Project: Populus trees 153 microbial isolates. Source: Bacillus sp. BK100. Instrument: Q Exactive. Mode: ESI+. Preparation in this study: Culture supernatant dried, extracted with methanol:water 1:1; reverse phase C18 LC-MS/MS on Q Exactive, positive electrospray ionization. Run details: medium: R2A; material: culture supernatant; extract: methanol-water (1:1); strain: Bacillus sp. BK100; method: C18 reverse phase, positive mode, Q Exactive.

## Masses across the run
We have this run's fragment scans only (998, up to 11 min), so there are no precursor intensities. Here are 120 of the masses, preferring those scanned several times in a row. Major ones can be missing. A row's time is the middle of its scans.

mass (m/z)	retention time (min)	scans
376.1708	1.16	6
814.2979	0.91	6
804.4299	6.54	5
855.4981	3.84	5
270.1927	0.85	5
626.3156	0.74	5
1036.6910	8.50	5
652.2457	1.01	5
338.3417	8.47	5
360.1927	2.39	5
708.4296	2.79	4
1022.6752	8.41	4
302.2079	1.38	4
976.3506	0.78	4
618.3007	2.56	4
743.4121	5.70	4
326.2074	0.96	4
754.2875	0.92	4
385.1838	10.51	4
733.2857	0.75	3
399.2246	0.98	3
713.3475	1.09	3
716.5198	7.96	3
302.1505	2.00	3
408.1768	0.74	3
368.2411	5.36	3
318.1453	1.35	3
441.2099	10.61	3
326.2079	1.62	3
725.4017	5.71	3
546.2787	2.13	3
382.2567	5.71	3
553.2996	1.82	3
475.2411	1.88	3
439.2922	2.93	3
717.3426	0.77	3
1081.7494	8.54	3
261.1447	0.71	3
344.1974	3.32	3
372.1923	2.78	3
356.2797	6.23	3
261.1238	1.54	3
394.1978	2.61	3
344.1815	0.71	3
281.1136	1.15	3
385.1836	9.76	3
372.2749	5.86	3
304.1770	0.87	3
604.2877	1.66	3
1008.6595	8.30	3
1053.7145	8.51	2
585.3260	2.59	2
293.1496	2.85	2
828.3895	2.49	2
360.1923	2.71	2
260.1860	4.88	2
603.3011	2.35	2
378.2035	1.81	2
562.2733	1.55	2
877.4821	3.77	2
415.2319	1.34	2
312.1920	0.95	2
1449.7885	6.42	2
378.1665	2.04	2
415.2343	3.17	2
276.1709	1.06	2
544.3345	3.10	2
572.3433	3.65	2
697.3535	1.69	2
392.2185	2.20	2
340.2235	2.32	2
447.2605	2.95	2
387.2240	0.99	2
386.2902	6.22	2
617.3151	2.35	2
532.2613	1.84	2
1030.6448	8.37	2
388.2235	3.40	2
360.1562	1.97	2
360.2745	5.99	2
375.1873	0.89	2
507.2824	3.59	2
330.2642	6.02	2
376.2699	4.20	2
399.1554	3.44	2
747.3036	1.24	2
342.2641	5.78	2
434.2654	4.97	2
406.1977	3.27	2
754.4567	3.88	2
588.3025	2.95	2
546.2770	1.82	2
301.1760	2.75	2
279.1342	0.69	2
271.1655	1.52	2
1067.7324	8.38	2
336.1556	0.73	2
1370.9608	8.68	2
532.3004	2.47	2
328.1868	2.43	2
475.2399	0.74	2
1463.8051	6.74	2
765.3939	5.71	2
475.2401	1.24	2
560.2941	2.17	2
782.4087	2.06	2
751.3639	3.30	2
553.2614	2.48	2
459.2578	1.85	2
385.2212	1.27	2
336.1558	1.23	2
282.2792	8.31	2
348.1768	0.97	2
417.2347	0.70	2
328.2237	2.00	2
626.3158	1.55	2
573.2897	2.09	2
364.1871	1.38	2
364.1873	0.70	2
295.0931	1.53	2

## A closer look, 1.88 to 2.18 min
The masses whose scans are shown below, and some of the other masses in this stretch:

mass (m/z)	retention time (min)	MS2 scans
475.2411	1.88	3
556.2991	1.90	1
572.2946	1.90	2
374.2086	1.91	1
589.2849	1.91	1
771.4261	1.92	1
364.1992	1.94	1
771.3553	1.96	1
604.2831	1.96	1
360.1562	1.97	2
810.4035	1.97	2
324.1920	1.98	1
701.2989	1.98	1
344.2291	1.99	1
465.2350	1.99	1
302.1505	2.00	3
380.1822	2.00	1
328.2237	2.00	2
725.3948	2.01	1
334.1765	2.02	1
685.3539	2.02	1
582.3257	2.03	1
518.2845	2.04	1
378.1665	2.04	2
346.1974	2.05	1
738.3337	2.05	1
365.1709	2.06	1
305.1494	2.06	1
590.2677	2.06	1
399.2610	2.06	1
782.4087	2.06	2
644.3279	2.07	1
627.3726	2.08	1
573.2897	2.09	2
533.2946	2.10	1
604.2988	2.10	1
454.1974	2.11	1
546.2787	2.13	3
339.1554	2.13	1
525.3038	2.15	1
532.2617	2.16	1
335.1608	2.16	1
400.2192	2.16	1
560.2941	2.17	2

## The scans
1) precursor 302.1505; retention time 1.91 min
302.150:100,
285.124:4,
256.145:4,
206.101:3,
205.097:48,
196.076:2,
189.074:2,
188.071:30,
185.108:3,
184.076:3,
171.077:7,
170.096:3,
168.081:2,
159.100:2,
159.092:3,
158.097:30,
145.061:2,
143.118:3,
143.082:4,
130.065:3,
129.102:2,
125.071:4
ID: Fragment formulas: 205.097 C11H13N2O2+, 188.071 C11H10NO2+, 158.097 C11H12N+. Composition C16H20N3O3+; not identified further. (p = 0.99)

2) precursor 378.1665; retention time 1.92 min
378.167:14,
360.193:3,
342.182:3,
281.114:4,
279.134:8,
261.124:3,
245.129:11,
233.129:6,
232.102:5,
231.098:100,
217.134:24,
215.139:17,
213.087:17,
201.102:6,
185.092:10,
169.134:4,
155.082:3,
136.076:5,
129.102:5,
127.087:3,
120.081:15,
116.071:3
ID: Assigned product ions: 245.129 C14H17N2O2+, 231.098 C9H15N2O5+, 217.134 C13H17N2O+, 215.139 C10H19N2O3+, 213.087 C9H13N2O4+, 185.092 C8H13N2O3+. [M+H]+ of C18H23N3O6; a weak lead is Pro-Asp-Phe, O=C(O)CC(NC(=O)C1CCCN1)C(=O)NC(Cc1ccccc1)C(=O)O or something close to it. (p = 0.51).
Chance of each structure for C18H23N3O6 [M+H]+:
Pro-Asp-Phe, O=C(O)CC(NC(=O)C1CCCN1)C(=O)NC(Cc1ccccc1)C(=O)O, p=0.33
none of these, p=0.67

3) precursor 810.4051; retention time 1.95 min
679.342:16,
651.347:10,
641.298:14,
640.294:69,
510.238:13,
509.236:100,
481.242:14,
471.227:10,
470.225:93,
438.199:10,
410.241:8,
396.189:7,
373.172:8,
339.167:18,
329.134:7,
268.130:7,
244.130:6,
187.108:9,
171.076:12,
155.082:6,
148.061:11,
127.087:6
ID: Low-mass fragments fit 171.076 C7H11N2O3+, 155.082 C7H11N2O2+, 148.061 C5H10NO4+, 127.087 C6H11N2O+. No confident formula. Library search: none.

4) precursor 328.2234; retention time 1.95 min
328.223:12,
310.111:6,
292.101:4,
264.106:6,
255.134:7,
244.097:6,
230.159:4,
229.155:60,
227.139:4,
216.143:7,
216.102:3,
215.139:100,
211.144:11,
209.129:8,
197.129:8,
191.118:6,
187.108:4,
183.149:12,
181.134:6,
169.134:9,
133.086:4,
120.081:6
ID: Likely formula C16H29N3O4 ([M+H]+, ion C16H30N3O4+). (p = 0.95).
Chance of each structure for C16H29N3O4 [M+H]+:
Ile-Pro-Val, CCC(C)C(N)C(=O)N1CCCC1C(=O)NC(C(=O)O)C(C)C, p=0.28
Leu-Pro-Val, CC(C)CC(N)C(=O)N1CCCC1C(=O)NC(C(=O)O)C(C)C, p=0.14
Diprotin B, CC(C)CC(NC(=O)C1CCCN1C(=O)C(N)C(C)C)C(=O)O, p=0.08
CCC(C)C(NC(=O)C1CCCN1C(=O)C(N)C(C)C)C(=O)O, p=0.06
none of these, p=0.44

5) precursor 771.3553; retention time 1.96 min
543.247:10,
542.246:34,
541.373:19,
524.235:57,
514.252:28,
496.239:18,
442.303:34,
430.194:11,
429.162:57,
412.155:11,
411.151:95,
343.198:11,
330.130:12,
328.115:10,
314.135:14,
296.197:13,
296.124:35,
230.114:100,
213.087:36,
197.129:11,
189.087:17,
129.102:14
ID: No confident formula. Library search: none.

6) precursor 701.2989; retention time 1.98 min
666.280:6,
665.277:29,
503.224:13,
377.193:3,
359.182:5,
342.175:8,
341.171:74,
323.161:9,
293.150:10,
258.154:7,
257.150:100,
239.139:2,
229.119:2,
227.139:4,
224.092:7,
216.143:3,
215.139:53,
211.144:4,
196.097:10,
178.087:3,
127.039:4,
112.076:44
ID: Losses from the precursor: 2 H2O to 665.277. Low-mass fragments fit 112.076 C6H10NO+. No confident formula. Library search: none.

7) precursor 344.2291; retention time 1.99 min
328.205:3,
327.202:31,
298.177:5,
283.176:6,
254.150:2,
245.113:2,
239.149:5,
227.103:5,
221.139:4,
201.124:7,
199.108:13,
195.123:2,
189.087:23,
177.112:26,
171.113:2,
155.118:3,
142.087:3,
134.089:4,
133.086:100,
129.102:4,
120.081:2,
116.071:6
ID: Losses from the precursor: NH3 to 327.202. Peaks explained: 327.202 C14H31O8+, 133.086 C6H13O3+. [M+NH4]+ of C14H30O8, probably heptaethylene glycol, OCCOCCOCCOCCOCCOCCOCCO. (p = 0.78). Likely class: Organooxygen compounds.
Chance of each structure for C14H30O8 [M+NH4]+:
heptaethylene glycol, OCCOCCOCCOCCOCCOCCOCCO, p=0.78
none of these, p=0.22

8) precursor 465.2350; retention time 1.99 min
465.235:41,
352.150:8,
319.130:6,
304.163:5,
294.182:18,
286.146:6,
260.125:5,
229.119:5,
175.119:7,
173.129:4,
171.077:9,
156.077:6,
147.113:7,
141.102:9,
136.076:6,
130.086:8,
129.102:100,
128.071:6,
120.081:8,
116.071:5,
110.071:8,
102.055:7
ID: Fragment formulas: 352.150 C16H22N3O6+, 294.182 C15H24N3O3+, 171.077 C7H11N2O3+, 141.102 C7H13N2O+. Likely formula C22H32N4O7 ([M+H]+, ion C22H33N4O7+). (p = 0.93)

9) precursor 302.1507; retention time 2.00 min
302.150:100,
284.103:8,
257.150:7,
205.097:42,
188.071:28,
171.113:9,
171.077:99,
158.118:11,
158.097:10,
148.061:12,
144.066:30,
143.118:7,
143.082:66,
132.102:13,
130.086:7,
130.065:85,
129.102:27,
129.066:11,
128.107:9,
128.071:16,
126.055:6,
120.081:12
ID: Assigned ions: 205.097 C11H13N2O2+, 188.071 C11H10NO2+, 171.077 C7H11N2O3+, 144.066 C6H10NO3+, 143.082 C6H11N2O2+, 130.065 C9H8N+. Likely formula C16H19N3O3 ([M+H]+, ion C16H20N3O3+). (p = 0.95).
Chance of each structure for C16H19N3O3 [M+H]+:
prolyltryptophan, O=C(O)C(Cc1c[nH]c2ccccc12)NC(=O)C1CCCN1, p=0.11
none of these, p=0.89

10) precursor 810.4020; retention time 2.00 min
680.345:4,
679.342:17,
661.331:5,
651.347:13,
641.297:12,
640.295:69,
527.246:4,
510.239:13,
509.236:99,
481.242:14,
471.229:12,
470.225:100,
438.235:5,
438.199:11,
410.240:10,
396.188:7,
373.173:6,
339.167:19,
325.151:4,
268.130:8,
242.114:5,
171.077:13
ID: Fragments: 640.295 C27H42N7O11+, 268.130 C12H18N3O4+, 171.077 C7H11N2O3+. Best ion formula, uncertain: C35H56N9O13+. (p = 0.60)

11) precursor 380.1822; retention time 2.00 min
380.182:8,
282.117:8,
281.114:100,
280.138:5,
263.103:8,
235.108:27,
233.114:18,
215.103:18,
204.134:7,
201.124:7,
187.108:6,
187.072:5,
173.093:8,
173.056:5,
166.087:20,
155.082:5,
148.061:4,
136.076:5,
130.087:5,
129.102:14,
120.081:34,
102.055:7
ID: Assigned product ions: 281.114 C13H17N2O5+, 235.108 C12H15N2O3+. [M+H]+ of C18H25N3O6; a weak lead is Val-Asp-Phe, CC(C)C(N)C(=O)NC(CC(=O)O)C(=O)NC(Cc1ccccc1)C(=O)O or something close to it. (p = 0.51).
Chance of each structure for C18H25N3O6 [M+H]+:
Val-Asp-Phe, CC(C)C(N)C(=O)NC(CC(=O)O)C(=O)NC(Cc1ccccc1)C(=O)O, p=0.36
none of these, p=0.64

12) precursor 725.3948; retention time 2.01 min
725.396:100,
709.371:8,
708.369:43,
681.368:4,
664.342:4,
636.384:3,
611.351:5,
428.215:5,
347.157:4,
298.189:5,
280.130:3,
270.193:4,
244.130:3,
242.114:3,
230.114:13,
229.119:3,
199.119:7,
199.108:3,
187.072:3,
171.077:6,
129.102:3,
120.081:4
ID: Losses from the precursor: NH3 to 708.369. Low-mass fragments fit 171.077 C7H11N2O3+. Ranked ion formulas (unconfirmed): C31H53N10O10+ 0.25. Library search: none.

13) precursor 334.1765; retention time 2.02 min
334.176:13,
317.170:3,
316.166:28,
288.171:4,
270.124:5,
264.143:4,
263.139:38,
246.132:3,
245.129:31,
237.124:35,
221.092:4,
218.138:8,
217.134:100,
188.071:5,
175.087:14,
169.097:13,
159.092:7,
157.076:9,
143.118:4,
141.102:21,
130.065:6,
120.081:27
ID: Losses from the precursor: H2O to 316.166. [M+H]+ of C17H23N3O4; a weak lead is Pro-Phe-Ala, CC(NC(=O)C(Cc1ccccc1)NC(=O)C1CCCN1)C(=O)O or something close to it. (p = 0.52). Likely class: Polypeptides.
Chance of each structure for C17H23N3O4 [M+H]+:
Pro-Phe-Ala, CC(NC(=O)C(Cc1ccccc1)NC(=O)C1CCCN1)C(=O)O, p=0.36
none of these, p=0.64

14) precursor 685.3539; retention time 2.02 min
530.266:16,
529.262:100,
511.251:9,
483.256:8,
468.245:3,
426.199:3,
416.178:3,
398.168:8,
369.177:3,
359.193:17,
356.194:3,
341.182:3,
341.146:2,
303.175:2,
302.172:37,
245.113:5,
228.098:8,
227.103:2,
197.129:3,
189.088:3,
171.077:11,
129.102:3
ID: Best ion formula, uncertain: C29H49N8O11+. Another ion of the same compound would help confirm this. (p = 0.56)

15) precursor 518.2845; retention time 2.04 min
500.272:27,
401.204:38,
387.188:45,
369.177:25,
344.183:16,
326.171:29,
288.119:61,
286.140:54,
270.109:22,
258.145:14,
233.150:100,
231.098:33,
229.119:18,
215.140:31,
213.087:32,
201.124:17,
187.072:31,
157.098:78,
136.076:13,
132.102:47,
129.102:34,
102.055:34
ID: Best ion formula, uncertain: C22H40N5O9+. This scan alone may not settle the call. (p = 0.55)

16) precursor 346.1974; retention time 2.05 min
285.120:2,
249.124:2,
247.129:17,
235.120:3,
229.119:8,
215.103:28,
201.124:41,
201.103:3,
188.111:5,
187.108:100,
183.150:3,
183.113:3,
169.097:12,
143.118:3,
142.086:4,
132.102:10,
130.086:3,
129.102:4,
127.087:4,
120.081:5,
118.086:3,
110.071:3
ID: [M+H]+ of C15H27N3O6; a weak lead is Ile-Asp-Val, CCC(C)C(N)C(=O)NC(CC(=O)O)C(=O)NC(C(=O)O)C(C)C or something close to it. (p = 0.50) Likely class: Polypeptides.

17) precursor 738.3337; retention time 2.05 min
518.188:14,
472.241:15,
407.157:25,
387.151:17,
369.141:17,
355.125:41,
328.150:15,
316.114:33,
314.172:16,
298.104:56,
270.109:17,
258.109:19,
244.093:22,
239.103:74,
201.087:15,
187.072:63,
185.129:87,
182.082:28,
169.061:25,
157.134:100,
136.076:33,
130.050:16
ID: Low-mass fragments fit 169.061 C7H9N2O3+, 157.134 C8H17N2O+, 136.076 C8H10NO+, 130.050 C5H8NO3+. No confident formula. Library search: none.

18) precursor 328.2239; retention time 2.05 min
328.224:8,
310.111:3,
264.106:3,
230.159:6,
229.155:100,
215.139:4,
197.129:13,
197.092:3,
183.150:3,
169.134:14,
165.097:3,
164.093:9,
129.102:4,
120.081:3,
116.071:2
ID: [M+H]+ of C16H29N3O4; a weak lead is Diprotin B, CC(C)CC(NC(=O)C1CCCN1C(=O)C(N)C(C)C)C(=O)O or something close to it. (p = 0.52). Likely class: Carboxylic acids and derivatives.
Chance of each structure for C16H29N3O4 [M+H]+:
Diprotin B, CC(C)CC(NC(=O)C1CCCN1C(=O)C(N)C(C)C)C(=O)O, p=0.39
CCC(C)C(NC(=O)C1CCCN1C(=O)C(N)C(C)C)C(=O)O, p=0.31
none of these, p=0.30

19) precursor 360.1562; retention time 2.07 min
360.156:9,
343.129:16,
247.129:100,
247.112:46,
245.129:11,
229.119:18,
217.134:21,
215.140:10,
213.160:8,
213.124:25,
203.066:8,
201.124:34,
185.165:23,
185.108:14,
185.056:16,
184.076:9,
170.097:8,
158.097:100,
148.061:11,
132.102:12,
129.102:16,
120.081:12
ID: Losses from the precursor: NH3 to 343.129. Likely formula C18H21N3O5 ([M+H]+, ion C18H22N3O5+). This scan alone may not settle the call. (p = 0.92).
Chance of each structure for C18H21N3O5 [M+H]+:
CC1NC(C(=O)NC(CCC(=O)O)C(=O)O)Cc2c1[nH]c1ccccc21 (in silico), p=0.15
none of these, p=0.85

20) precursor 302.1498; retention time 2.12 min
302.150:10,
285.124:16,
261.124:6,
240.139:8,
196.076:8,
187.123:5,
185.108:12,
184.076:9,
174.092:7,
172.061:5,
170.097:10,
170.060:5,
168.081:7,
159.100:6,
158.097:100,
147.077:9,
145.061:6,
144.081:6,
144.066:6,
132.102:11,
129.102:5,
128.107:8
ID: Likely formula C16H19N3O3 ([M+H]+, ion C16H20N3O3+). (p = 0.96).
Chance of each structure for C16H19N3O3 [M+H]+:
CC(NC(=O)C1Cc2c([nH]c3ccccc23)C(C)N1)C(=O)O (in silico), p=0.16
none of these, p=0.84

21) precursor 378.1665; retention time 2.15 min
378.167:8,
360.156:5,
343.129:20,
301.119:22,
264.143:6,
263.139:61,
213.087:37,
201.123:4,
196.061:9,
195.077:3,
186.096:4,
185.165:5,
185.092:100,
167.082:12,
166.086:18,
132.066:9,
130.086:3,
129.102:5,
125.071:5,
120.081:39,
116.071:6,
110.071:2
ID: Losses from the precursor: H2O + NH3 to 343.129. [M+H]+ of C18H23N3O6; a weak lead is Asp-Pro-Phe, NC(CC(=O)O)C(=O)N1CCCC1C(=O)NC(Cc1ccccc1)C(=O)O or something close to it. (p = 0.53) Likely class: Polypeptides.

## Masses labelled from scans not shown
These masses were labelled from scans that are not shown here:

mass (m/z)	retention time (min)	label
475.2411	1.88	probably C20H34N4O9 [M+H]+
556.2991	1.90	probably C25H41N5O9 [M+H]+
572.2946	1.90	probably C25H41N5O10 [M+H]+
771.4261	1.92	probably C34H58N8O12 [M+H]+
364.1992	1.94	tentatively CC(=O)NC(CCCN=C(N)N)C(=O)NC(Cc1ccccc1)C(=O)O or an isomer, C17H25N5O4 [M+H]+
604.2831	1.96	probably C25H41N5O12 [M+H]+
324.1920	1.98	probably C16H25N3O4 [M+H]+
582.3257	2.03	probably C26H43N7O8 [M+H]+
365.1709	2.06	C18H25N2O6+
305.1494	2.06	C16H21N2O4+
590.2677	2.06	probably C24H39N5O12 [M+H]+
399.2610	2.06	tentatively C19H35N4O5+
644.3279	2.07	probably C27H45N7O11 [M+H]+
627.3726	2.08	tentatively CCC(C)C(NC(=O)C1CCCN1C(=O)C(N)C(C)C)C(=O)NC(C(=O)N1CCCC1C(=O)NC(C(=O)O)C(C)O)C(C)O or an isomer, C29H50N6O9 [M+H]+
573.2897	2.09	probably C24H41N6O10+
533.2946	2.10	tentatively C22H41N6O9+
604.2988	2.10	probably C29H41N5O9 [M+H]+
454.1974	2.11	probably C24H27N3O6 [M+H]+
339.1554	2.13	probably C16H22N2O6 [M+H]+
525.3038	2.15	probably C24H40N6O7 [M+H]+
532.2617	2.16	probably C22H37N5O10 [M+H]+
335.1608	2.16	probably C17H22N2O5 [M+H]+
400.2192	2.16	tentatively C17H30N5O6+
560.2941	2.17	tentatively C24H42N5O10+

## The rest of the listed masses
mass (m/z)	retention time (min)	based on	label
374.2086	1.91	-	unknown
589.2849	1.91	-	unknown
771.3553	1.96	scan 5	unknown
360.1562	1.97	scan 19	probably C18H21N3O5 [M+H]+
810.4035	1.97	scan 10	tentatively C35H56N9O13+
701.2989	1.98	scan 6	unknown
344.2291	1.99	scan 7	likely heptaethylene glycol, C14H30O8 [M+NH4]+, usually a lab contaminant
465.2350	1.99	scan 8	probably C22H32N4O7 [M+H]+
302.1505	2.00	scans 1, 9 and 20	probably C16H19N3O3 [M+H]+
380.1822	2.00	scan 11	tentatively Val-Asp-Phe or an isomer, C18H25N3O6 [M+H]+
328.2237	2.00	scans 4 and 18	tentatively Diprotin B or an isomer, C16H29N3O4 [M+H]+
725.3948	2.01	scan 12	unknown
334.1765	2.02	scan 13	tentatively Pro-Phe-Ala or an isomer, C17H23N3O4 [M+H]+
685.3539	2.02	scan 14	tentatively C29H49N8O11+
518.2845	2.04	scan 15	tentatively C22H40N5O9+
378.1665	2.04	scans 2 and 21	tentatively Pro-Asp-Phe or an isomer, C18H23N3O6 [M+H]+
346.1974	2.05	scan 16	tentatively Ile-Asp-Val or an isomer, C15H27N3O6 [M+H]+
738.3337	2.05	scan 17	unknown
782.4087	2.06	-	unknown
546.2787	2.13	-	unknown